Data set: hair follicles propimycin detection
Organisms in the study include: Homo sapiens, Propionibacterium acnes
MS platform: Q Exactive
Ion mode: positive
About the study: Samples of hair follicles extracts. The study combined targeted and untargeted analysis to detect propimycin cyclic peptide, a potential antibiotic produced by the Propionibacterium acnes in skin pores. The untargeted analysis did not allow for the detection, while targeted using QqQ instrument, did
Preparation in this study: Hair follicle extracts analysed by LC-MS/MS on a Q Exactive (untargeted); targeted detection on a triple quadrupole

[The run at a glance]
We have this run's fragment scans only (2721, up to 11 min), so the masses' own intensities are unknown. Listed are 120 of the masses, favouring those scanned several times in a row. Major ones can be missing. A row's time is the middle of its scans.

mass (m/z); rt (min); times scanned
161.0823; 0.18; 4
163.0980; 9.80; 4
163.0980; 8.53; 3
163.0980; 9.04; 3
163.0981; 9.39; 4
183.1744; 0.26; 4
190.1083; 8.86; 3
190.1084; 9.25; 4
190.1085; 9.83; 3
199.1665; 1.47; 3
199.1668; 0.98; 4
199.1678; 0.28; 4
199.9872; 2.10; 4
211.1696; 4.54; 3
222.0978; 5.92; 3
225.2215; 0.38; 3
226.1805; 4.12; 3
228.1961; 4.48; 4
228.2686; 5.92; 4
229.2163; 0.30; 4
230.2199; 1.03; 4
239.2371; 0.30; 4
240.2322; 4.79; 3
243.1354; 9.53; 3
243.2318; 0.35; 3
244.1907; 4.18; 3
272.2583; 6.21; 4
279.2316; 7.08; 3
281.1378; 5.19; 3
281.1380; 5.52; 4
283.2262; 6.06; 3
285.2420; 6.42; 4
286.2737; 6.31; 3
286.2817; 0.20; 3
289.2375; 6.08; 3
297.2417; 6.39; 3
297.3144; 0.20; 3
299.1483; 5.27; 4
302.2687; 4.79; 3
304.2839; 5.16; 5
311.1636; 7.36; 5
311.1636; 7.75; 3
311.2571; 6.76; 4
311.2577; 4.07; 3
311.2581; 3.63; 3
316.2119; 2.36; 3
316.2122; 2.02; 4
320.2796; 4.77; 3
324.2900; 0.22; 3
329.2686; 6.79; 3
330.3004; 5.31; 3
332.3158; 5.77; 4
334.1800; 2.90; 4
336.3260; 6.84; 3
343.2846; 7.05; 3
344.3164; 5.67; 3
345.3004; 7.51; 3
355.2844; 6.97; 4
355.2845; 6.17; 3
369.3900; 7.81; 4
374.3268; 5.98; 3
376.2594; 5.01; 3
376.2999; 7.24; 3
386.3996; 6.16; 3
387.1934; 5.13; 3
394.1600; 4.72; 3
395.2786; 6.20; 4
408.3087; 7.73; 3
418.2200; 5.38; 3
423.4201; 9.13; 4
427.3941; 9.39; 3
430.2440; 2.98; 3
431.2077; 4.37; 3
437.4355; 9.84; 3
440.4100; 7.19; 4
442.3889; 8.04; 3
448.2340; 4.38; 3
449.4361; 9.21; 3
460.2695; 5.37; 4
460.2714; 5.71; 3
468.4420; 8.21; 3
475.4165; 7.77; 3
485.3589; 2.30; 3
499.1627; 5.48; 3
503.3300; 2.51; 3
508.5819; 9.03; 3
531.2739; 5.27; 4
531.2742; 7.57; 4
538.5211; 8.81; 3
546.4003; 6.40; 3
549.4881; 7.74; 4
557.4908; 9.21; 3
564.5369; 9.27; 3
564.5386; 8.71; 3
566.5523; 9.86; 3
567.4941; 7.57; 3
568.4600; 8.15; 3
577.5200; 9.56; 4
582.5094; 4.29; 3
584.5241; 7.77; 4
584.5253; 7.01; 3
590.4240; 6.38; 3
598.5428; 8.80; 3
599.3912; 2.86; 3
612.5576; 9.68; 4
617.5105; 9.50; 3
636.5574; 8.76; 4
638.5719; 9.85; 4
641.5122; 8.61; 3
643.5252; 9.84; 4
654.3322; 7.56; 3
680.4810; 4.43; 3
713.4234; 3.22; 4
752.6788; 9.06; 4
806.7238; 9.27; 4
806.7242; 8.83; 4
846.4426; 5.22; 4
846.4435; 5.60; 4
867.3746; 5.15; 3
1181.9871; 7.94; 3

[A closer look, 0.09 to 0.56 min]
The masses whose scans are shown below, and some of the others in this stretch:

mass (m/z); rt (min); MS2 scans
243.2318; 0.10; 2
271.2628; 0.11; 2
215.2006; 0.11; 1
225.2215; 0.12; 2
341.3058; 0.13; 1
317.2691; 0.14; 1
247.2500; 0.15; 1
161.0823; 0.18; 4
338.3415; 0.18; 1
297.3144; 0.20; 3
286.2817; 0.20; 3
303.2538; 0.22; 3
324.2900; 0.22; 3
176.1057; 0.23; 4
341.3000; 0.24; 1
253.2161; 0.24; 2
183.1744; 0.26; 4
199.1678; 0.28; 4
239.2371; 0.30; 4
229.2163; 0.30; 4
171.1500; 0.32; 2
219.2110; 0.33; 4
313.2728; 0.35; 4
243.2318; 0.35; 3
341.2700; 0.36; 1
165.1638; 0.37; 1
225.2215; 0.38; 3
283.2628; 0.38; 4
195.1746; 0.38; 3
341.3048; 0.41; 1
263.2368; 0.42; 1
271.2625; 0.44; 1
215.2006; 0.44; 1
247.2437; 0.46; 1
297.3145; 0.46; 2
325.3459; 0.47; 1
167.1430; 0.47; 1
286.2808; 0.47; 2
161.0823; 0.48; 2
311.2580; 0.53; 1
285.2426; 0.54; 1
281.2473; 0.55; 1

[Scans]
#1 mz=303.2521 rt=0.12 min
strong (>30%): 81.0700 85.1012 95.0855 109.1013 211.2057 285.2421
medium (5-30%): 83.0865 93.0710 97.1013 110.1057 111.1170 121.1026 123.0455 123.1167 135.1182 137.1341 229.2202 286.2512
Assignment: Level 3: C17H34O4 | [M+H]+ | MG 14:0 or isomer.

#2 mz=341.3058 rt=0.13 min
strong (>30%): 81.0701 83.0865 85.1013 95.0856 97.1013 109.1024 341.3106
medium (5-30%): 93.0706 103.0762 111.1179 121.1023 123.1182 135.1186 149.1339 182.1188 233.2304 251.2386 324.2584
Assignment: Fragments with one fitting formula: 103.0762 C5H11O2+, 97.1013 C7H13+, 95.0856 C7H11+, 85.1013 C6H13+, 81.0701 C6H9+. Tentative formulas, best first: C21H41O3+ 0.69. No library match.

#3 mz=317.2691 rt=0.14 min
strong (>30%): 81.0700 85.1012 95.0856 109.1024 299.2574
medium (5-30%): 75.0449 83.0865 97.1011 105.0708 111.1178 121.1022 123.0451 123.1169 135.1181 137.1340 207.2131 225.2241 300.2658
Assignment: Lipid MG 15:0 (C18H36O4, [M+H]+); chains and positions are not fixed.

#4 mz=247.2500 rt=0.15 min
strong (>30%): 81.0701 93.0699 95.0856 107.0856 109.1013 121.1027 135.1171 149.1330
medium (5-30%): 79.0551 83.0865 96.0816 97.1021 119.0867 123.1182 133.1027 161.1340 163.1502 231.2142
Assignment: No formula scored well. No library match.

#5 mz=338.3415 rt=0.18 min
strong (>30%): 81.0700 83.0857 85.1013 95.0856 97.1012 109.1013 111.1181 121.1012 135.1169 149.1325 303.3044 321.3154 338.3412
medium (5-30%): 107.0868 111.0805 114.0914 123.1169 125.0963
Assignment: Neutral losses: NH3 to 321.3154, H2O + NH3 to 303.3044. C22H44NO+; most likely C22H43NO as [M+H]+. No structure assigned.

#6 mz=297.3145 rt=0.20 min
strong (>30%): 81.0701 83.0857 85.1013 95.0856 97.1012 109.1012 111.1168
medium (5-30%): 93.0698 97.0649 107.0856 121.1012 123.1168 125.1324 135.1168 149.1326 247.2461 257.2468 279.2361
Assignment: Ion formula probably C20H41O+.

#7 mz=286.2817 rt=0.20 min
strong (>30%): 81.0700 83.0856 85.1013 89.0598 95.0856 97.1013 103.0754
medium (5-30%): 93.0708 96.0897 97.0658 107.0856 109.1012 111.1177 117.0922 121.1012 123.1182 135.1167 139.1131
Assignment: Fragments with one fitting formula: 85.1013 C6H13+, 83.0856 C6H11+, 81.0700 C6H9+. No formula scored well. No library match.

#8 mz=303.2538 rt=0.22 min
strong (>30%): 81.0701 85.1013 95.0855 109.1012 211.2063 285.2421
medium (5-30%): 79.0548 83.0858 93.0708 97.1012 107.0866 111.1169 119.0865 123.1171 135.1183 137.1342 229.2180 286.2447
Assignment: [M+H]+ of C17H34O4. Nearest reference: MG 14:0; the fit is partial.

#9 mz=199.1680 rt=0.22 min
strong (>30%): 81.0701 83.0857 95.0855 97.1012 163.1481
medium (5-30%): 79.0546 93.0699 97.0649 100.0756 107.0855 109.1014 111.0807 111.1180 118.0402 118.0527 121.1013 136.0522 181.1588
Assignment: Neutral losses: 2 H2O to 163.1481. Composition C12H23O2+; not identified further. A better scan would help confirm this.

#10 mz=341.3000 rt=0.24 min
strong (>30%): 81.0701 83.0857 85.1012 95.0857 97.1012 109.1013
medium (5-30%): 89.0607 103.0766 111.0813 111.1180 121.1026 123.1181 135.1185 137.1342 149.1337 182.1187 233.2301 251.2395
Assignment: Fragments with one fitting formula: 109.1013 C8H13+, 95.0857 C7H11+, 85.1012 C6H13+, 83.0857 C6H11+, 81.0701 C6H9+. No formula scored well. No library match.

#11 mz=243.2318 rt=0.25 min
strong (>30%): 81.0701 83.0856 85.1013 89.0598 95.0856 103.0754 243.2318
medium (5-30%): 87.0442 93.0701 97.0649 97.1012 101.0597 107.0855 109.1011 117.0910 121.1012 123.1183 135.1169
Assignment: A weak lead: FA 15:0, C15H30O2, [M+H]+.

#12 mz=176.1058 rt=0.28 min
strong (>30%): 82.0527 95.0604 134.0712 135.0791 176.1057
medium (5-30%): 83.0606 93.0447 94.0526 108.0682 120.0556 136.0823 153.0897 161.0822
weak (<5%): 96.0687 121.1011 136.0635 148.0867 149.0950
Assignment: Fragments with one fitting formula: 134.0712 C7H8N3+, 120.0556 C6H6N3+. No formula scored well. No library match.

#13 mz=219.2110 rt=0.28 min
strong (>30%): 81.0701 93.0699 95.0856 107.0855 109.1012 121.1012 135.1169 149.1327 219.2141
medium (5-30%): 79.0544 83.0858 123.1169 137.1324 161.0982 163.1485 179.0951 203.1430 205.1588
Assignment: Neutral losses: C4H8 to 163.1485. Fragments with one fitting formula: 109.1012 C8H13+, 107.0855 C8H11+, 95.0856 C7H11+, 93.0699 C7H9+, 81.0701 C6H9+. Tentative formulas, best first: C16H27+ 0.55. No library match.

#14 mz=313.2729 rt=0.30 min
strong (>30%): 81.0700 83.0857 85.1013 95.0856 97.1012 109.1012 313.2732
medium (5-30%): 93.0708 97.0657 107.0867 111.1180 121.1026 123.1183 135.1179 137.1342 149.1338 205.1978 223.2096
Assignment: Probably MG 16:0, C19H38O4, as [M+H-H2O]+.

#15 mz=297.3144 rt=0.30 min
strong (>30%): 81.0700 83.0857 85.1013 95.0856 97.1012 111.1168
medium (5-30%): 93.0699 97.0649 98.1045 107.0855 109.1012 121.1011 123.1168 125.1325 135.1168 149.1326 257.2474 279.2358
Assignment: Ion formula probably C20H41O+.

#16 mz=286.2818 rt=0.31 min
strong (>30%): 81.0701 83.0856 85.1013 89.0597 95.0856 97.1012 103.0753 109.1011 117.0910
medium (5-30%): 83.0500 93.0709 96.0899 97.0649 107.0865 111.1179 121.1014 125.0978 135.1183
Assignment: Fragments with one fitting formula: 85.1013 C6H13+, 83.0856 C6H11+, 83.0500 C5H7O+, 81.0701 C6H9+. No formula scored well. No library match.

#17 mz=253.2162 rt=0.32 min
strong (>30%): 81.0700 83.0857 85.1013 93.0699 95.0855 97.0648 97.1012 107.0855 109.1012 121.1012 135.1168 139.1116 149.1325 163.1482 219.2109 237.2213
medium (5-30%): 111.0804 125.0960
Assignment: Ion formula probably C16H29O2+.

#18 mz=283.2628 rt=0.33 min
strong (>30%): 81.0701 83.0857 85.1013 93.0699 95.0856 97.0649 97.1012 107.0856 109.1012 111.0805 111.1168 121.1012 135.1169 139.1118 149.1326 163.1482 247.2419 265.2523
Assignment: Neutral losses: H2O to 265.2523, 2 H2O to 247.2419. C18H35O2+; most likely C18H34O2 as [M+H]+. No structure assigned. Likely class: Fatty Acyls.

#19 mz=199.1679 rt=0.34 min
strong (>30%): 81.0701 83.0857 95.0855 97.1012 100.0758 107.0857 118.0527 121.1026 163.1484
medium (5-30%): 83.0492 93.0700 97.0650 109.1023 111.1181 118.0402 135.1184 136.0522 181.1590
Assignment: Fragments with one fitting formula: 97.1012 C7H13+, 97.0650 C6H9O+, 95.0855 C7H11+, 83.0857 C6H11+, 81.0701 C6H9+. No formula scored well. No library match.

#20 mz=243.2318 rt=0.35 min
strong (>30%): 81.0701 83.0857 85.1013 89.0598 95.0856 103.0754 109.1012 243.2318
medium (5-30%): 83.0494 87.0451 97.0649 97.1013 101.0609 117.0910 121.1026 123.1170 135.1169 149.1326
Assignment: A weak lead: FA 15:0, C15H30O2, [M+H]+.

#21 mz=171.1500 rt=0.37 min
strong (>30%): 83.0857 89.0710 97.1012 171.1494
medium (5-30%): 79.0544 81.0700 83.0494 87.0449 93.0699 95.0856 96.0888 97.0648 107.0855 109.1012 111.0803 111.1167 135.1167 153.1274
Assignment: C9H19N2O+; most likely C9H18N2O as [M+H]+. No structure assigned. A better scan would help confirm this.

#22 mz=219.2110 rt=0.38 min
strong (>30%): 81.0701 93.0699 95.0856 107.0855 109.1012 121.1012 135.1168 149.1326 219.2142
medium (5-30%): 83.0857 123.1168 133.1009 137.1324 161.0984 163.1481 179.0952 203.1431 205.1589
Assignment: Neutral losses: C4H8 to 163.1481. Fragments with one fitting formula: 109.1012 C8H13+, 107.0855 C8H11+, 95.0856 C7H11+, 93.0699 C7H9+, 81.0701 C6H9+. Tentative formulas, best first: C16H27+ 0.63. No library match.

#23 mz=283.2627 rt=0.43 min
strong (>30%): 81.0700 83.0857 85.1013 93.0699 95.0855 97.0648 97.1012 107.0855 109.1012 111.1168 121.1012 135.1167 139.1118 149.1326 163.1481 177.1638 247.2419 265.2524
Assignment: Neutral losses: H2O to 265.2524, 2 H2O to 247.2419. C18H35O2+; most likely C18H34O2 as [M+H]+. No structure assigned.

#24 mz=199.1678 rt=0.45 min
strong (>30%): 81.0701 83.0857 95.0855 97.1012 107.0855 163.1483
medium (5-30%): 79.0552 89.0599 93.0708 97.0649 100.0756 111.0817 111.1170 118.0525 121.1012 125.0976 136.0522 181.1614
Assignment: Fragments with one fitting formula: 97.1012 C7H13+, 97.0649 C6H9O+, 95.0855 C7H11+, 83.0857 C6H11+, 81.0701 C6H9+. No formula scored well. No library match.

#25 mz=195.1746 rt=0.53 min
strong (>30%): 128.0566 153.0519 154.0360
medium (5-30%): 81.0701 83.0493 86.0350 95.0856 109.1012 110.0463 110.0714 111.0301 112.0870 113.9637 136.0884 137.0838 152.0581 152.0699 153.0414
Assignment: C13H23O+; most likely C13H22O as [M+H]+. No structure assigned. Some main peaks are unassigned, so the spectrum may be mixed.

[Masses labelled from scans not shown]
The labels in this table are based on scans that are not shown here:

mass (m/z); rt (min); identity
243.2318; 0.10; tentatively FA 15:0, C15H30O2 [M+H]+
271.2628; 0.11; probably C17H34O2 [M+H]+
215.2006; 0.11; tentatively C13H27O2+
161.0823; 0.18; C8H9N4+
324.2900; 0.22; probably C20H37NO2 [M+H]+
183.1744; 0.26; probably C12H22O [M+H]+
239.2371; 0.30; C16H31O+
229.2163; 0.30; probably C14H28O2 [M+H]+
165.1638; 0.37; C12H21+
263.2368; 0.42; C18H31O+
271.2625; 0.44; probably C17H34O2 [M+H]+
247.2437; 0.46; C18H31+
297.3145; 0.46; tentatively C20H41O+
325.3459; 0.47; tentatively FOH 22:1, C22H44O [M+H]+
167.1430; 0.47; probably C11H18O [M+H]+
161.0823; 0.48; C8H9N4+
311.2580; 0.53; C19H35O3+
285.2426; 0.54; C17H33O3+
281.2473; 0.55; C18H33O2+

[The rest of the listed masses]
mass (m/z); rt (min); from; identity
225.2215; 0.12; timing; probably [M+H-H2O]+ of the molecule that gives 243.2318 (tentatively FA 15:0)
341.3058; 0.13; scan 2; no label
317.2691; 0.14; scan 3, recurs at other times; MG 15:0, C18H36O4 [M+H]+ (perhaps background, or a peak's tail)
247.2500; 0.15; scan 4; no label
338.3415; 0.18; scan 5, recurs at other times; probably C22H43NO [M+H]+ (perhaps background, or a peak's tail)
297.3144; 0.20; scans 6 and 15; tentatively C20H41O+
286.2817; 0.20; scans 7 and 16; no label
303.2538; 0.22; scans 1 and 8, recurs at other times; tentatively MG 14:0 or an isomer, C17H34O4 [M+H]+ (perhaps background, or a peak's tail)
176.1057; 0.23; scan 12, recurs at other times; no label (perhaps background, or a peak's tail)
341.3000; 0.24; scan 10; no label
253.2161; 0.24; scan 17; tentatively C16H29O2+
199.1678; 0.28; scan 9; probably C12H23O2+
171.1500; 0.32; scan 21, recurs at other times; probably C9H18N2O [M+H]+ (perhaps background, or a peak's tail)
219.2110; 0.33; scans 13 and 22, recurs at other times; no label (perhaps background, or a peak's tail)
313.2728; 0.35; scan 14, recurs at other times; likely MG 16:0, C19H38O4 [M+H-H2O]+ (perhaps background, or a peak's tail)
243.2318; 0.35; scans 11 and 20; tentatively FA 15:0, C15H30O2 [M+H]+
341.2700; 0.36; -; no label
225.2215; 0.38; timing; probably [M+H-H2O]+ of the molecule that gives 243.2318 (tentatively FA 15:0)
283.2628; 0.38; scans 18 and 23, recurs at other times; probably C18H34O2 [M+H]+ (perhaps background, or a peak's tail)
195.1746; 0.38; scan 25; probably C13H22O [M+H]+ (the spectrum may be mixed)
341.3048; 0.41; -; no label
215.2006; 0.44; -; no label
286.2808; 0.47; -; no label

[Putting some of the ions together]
- At 0.10 min, 2 masses probably come from one molecule, tentatively FA 15:0 (C15H30O2): 243.2318 [M+H]+ and 225.2215 [M+H-H2O]+.
- At 0.35 min, 2 masses probably come from one molecule, tentatively FA 15:0 (C15H30O2): 243.2318 [M+H]+ and 225.2215 [M+H-H2O]+.